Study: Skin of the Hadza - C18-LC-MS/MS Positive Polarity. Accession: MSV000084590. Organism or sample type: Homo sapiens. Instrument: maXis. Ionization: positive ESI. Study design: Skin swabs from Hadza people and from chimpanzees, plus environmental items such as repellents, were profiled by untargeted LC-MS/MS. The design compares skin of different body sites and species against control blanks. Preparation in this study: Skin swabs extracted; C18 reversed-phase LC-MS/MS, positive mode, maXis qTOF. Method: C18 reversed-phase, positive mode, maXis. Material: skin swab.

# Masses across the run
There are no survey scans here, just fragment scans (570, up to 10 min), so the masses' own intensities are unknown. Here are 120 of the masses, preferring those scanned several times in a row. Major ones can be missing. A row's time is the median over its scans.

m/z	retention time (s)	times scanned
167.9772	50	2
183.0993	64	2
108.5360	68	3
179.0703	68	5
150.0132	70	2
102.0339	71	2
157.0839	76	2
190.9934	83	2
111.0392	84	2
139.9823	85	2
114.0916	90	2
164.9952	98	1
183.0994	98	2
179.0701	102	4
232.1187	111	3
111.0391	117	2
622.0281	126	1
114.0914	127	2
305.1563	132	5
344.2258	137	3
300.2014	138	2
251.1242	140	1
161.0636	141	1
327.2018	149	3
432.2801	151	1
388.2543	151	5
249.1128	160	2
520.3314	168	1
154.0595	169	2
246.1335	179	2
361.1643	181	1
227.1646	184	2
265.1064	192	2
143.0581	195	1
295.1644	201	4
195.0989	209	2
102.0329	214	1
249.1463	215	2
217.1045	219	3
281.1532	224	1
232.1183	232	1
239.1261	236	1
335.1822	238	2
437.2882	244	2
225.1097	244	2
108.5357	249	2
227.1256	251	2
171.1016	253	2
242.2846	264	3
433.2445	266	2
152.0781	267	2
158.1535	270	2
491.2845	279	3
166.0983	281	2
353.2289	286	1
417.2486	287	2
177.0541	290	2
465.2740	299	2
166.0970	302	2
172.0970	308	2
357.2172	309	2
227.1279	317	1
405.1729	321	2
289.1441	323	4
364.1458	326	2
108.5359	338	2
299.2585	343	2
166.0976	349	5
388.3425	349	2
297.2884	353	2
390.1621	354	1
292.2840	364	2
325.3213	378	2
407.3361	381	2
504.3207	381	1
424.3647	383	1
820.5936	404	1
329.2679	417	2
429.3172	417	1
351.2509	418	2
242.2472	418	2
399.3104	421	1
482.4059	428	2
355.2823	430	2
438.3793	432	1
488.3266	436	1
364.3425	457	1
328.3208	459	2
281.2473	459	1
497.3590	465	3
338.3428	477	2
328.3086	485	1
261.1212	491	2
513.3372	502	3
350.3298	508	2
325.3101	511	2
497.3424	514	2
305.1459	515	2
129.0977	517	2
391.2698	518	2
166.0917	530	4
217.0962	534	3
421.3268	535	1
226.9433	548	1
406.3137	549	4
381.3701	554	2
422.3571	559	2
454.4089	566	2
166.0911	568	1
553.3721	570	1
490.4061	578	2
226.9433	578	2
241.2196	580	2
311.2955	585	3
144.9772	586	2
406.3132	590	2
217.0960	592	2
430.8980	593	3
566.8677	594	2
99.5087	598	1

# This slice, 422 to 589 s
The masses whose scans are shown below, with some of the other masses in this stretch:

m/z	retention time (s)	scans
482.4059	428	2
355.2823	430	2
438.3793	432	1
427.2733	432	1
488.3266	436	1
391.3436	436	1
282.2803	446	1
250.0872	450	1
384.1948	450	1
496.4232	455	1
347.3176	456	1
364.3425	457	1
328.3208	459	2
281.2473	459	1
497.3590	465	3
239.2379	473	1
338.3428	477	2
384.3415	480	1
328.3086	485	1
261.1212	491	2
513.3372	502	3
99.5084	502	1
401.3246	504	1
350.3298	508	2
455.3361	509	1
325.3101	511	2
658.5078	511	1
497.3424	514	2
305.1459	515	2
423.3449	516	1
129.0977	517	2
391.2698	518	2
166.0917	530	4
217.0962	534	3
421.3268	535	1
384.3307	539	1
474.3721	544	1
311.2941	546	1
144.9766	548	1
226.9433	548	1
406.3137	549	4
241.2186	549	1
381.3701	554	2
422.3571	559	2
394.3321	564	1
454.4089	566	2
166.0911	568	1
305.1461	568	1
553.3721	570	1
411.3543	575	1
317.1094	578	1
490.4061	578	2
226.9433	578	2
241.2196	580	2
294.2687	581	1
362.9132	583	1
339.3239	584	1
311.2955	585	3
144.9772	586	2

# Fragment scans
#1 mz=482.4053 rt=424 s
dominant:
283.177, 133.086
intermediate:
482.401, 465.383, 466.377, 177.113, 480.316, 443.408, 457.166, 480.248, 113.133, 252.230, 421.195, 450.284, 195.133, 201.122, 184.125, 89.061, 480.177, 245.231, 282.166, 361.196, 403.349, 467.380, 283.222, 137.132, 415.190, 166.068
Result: Ion formula C25H56NO7+; adduct and structure open. A better scan would help confirm this.

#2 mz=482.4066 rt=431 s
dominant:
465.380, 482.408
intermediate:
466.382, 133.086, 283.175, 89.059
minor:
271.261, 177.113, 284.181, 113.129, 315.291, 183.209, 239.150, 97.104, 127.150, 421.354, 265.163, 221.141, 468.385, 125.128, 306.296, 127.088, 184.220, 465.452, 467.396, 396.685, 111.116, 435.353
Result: Ion C25H56NO7+, likely [M+NH4]+ of C25H52O7; structure open. (p = 0.88). Class: Organooxygen compounds.
Candidates for C25H52O7 [M+NH4]+, with the chance of each: CCCCCCCCCCCCCOCCOCCOCCOCCOCCOCCO, p=0.33; CC(C)CCCCCCCCCCOCCOCCOCCOCCOCCOCCO, p=0.15; none of these, p=0.52
Fragment ions: 239.150 C10H23O6+; 283.175 C12H27O7+; 465.380 C25H53O7+ (loss of NH3); 482.408 C25H56NO7+ precursor

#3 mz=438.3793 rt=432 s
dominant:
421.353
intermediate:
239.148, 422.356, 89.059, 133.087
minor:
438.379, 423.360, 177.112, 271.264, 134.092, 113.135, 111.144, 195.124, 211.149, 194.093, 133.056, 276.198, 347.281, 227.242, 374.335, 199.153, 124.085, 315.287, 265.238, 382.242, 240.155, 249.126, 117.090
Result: Ion C23H52NO6+, likely [M+NH4]+ of C23H48O6; structure open. (p = 0.94). Class: Organooxygen compounds.
Candidates for C23H48O6 [M+NH4]+, with the chance of each: 2-[2-[2-[2-(2-tridecoxyethoxy)ethoxy]ethoxy]ethoxy]ethanol, CCCCCCCCCCCCCOCCOCCOCCOCCOCCO, p=0.37; CCCCCCCCCCC(C)COCCOCCOCCOCCOCCO (in silico), p=0.03; none of these, p=0.60
Fragment ions: 239.148 C10H23O6+; 421.353 C23H49O6+ (loss of NH3); 438.379 C23H52NO6+ precursor

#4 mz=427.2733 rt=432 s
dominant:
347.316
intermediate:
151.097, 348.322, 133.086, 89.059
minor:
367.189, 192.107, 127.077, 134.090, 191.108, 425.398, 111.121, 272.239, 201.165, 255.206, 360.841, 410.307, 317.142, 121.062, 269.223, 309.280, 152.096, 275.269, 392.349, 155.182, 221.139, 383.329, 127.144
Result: [M+H]+ of C20H42O7S; a weak lead is 2-[2-(2-tetradecoxyethoxy)ethoxy]ethyl hydrogen sulfate, CCCCCCCCCCCCCCOCCOCCOCCOS(=O)(=O)O or something close to it. (p = 0.69).
Fragment ions: 89.059 C4H9O2+; 127.077 C7H11O2+; 133.086 C6H13O3+; 151.097 C6H15O4+; 191.108 C12H15O2+; 201.165 C15H21+; 221.139 C10H21O5+; 347.316 C20H43O4+ (loss of SO3)

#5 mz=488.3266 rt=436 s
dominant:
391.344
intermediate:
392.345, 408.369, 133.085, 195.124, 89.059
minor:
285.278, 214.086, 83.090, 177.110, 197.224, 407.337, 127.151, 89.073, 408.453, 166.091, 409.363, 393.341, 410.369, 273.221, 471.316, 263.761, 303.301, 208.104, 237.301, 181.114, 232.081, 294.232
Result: Neutral losses: SO3 to 408.369. Small ions: 89.059 C4H9O2+. Commonly read as 89.059 (polyethylene glycol unit), though other structures fit. Formula: undetermined. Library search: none.

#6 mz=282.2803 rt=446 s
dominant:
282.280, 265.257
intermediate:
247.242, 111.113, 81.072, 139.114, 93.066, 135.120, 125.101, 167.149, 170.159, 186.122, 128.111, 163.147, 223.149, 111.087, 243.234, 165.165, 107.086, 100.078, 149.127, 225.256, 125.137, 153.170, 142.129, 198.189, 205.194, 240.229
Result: Ion formula C18H36NO+; adduct and structure open. Much of the strong signal is not assigned to this ion.

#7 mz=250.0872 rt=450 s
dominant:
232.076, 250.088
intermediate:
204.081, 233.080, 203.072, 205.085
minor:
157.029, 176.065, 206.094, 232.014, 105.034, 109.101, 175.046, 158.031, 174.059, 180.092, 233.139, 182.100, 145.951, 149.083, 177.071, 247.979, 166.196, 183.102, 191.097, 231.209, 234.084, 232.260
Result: Neutral losses: H2O to 232.076, CH2O2 to 204.081. Formula candidates: C16H12NO2+ 0.95. If right, neutral C16H11NO2, [M+H]+. Under C16H12NO2+: fragment formulas: 232.076 C16H10NO+, 204.081 C15H10N+, 105.034 C7H5O+. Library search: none.

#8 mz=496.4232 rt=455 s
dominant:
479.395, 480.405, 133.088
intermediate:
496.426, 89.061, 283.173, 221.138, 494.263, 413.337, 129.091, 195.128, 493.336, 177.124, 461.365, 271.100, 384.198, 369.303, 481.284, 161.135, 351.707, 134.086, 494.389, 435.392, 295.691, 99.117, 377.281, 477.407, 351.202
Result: Ion formula probably C26H58NO7+.

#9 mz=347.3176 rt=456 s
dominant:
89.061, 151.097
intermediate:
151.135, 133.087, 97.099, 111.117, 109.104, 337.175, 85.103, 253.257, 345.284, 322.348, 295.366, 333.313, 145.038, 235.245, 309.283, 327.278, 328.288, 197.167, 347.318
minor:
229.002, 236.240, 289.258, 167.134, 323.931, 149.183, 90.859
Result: Ion C20H43O4+, likely [M+H]+ of C20H42O4; structure open. Much of the strong signal is not assigned to this ion.

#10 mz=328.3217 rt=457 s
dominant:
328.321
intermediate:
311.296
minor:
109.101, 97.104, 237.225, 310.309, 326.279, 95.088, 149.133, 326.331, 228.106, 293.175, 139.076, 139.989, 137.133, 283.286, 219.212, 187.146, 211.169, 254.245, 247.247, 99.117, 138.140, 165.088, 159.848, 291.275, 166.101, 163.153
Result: Ion formula C20H42NO2+; adduct and structure open.

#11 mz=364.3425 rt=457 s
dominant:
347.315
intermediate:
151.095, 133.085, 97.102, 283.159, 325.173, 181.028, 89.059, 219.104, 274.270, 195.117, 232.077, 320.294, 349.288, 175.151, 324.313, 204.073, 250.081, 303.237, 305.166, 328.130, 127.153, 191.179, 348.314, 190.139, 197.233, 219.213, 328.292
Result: Comes out with scan 9, and together they fit one molecule, C20H42O4, as [M+H]+ there and [M+NH4]+ here. So this ion is probably C20H46NO4+.

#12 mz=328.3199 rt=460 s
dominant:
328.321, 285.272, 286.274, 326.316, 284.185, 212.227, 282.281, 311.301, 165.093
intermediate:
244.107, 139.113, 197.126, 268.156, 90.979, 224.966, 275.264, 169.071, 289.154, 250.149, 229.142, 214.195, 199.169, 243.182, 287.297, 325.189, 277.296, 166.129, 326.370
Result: Ion formula C20H42NO2+; adduct and structure open. A better scan would help confirm this. Much of the strong signal is not assigned to this ion.

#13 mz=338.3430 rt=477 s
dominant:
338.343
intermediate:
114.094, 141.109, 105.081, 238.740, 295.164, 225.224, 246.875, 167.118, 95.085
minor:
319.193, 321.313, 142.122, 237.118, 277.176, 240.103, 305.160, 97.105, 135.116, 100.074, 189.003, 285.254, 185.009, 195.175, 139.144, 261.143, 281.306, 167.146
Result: Ion formula probably C22H44NO+.

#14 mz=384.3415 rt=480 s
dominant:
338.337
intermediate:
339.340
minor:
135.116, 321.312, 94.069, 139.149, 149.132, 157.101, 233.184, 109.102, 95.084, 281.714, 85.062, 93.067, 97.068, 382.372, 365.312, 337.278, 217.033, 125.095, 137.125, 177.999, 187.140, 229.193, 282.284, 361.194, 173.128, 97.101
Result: Neutral losses: CH2O2 to 338.337. Small ions: 139.149 C10H19+, 109.102 C8H13+, 97.101 C7H13+. Formula: undetermined. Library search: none.

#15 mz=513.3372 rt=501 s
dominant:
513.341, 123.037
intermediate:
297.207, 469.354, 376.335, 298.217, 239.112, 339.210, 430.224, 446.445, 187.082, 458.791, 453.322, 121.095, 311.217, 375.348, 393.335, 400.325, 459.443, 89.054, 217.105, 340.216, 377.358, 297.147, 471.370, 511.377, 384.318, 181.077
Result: Formula: undetermined. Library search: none.

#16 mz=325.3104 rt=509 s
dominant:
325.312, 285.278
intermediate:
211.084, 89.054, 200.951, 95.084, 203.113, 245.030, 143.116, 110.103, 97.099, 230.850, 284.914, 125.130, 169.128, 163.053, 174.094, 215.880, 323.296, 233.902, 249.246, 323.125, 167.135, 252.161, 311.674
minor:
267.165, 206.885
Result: Ion formula probably C21H41O2+. Much of the strong signal is not assigned to this ion.

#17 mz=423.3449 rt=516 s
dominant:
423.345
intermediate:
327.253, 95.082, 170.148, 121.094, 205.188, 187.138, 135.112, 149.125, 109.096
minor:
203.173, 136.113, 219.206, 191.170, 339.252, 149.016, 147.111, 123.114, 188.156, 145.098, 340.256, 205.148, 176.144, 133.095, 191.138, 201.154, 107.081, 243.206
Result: Small ions: 136.113 C9H14N+, 135.112 C5H15N2O2+, 107.081 C3H11N2O2+. Formula: undetermined. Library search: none.

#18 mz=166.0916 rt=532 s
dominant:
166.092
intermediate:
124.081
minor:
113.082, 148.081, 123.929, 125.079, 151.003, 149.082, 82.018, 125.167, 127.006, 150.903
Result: Neutral losses: H2O to 148.081, C2H2O to 124.081. Formula: undetermined. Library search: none.

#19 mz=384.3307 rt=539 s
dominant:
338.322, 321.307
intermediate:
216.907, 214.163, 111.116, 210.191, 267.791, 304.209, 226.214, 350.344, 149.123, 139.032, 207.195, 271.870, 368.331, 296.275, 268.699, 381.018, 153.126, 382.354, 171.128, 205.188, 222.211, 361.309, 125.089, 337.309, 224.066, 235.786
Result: Neutral losses: H2S to 350.344. Small ions: 111.116 C8H15+. Formula: undetermined. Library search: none.

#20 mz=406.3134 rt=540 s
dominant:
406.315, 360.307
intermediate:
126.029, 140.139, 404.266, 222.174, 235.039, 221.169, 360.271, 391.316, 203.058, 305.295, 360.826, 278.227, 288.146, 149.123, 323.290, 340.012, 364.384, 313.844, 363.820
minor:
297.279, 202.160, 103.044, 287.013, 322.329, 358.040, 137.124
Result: Neutral losses: CH2O2 to 360.307, C2H6O to 360.271. Formula: undetermined. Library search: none.

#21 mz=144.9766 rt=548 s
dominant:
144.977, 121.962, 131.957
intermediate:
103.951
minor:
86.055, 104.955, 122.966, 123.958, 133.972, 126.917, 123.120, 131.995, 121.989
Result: Likely inorganic or metal-containing ion. (p = 0.80)

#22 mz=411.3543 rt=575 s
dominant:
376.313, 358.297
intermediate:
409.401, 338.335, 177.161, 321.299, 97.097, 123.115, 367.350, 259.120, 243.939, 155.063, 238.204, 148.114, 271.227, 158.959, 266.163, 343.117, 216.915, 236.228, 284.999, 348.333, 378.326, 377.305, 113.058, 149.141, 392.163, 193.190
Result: Small ions: 149.141 C5H17N4O+, 148.114 C10H14N+. Formula: undetermined. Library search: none.

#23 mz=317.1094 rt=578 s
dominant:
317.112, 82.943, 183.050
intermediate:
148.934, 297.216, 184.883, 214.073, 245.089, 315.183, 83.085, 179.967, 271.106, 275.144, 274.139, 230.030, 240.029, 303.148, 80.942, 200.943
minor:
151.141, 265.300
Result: Neutral losses: CH2O2 to 271.106. Small ions: 83.085 C6H11+. Formula: undetermined. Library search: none.

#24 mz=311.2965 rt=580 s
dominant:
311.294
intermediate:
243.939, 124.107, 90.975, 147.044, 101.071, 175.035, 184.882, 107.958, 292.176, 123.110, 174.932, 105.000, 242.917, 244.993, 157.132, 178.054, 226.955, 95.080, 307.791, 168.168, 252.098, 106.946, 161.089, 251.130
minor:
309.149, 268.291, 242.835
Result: Neutral losses: HNCO to 268.291. Small ions: 101.071 C4H9N2O+. Formula: undetermined. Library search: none.

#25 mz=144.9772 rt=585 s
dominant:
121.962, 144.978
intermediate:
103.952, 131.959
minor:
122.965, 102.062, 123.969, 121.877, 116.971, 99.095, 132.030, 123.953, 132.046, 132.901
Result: Likely inorganic or metal-containing ion. (p = 0.80)

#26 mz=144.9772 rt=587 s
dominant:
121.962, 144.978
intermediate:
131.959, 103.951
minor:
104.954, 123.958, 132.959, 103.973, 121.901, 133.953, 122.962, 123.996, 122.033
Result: Likely inorganic or metal-containing ion. A better scan would help confirm this. (p = 0.76)

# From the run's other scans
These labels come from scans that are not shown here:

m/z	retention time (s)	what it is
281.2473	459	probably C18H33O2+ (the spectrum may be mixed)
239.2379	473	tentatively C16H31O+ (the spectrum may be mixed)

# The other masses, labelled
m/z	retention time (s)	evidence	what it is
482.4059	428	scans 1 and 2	probably C25H52O7 [M+NH4]+
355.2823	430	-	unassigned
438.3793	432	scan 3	probably C23H48O6 [M+NH4]+
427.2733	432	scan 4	tentatively 2-[2-(2-tetradecoxyethoxy)ethoxy]ethyl hydrogen sulfate or an isomer, C20H42O7S [M+H]+, usually a lab contaminant
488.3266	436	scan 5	unassigned
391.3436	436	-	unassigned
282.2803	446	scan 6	probably C18H36NO+ (the spectrum may be mixed)
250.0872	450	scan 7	unassigned
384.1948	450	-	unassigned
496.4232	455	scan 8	tentatively C26H58NO7+
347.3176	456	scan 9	probably C20H42O4 [M+H]+ (the spectrum may be mixed)
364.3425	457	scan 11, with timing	probably [M+NH4]+ of the molecule that gives 347.3176 (C20H42O4)
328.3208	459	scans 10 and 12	probably C20H42NO2+
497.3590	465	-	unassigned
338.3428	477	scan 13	tentatively C22H44NO+
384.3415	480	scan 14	unassigned
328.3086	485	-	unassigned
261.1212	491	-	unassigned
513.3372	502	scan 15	unassigned
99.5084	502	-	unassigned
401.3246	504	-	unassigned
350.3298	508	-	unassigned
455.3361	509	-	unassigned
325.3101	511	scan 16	tentatively C21H41O2+ (the spectrum may be mixed)
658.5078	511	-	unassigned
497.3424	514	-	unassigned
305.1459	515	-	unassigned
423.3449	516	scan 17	unassigned
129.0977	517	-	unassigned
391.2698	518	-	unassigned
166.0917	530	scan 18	unassigned
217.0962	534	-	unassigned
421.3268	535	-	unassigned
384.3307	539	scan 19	unassigned
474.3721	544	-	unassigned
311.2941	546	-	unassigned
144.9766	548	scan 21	probably an inorganic or metal-containing ion
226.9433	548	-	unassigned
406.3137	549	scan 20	unassigned
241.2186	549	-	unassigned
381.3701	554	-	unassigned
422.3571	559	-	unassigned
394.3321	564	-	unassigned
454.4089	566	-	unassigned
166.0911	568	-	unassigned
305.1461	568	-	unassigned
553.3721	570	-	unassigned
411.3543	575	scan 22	unassigned
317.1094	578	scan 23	unassigned
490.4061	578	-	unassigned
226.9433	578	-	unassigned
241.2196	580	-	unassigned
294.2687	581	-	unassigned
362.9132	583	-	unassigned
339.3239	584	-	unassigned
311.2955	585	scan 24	unassigned
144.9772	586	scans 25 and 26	probably an inorganic or metal-containing ion

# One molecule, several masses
- At 456 s, 2 masses probably come from one molecule, C20H42O4: 347.3176 [M+H]+ and 364.3425 [M+NH4]+.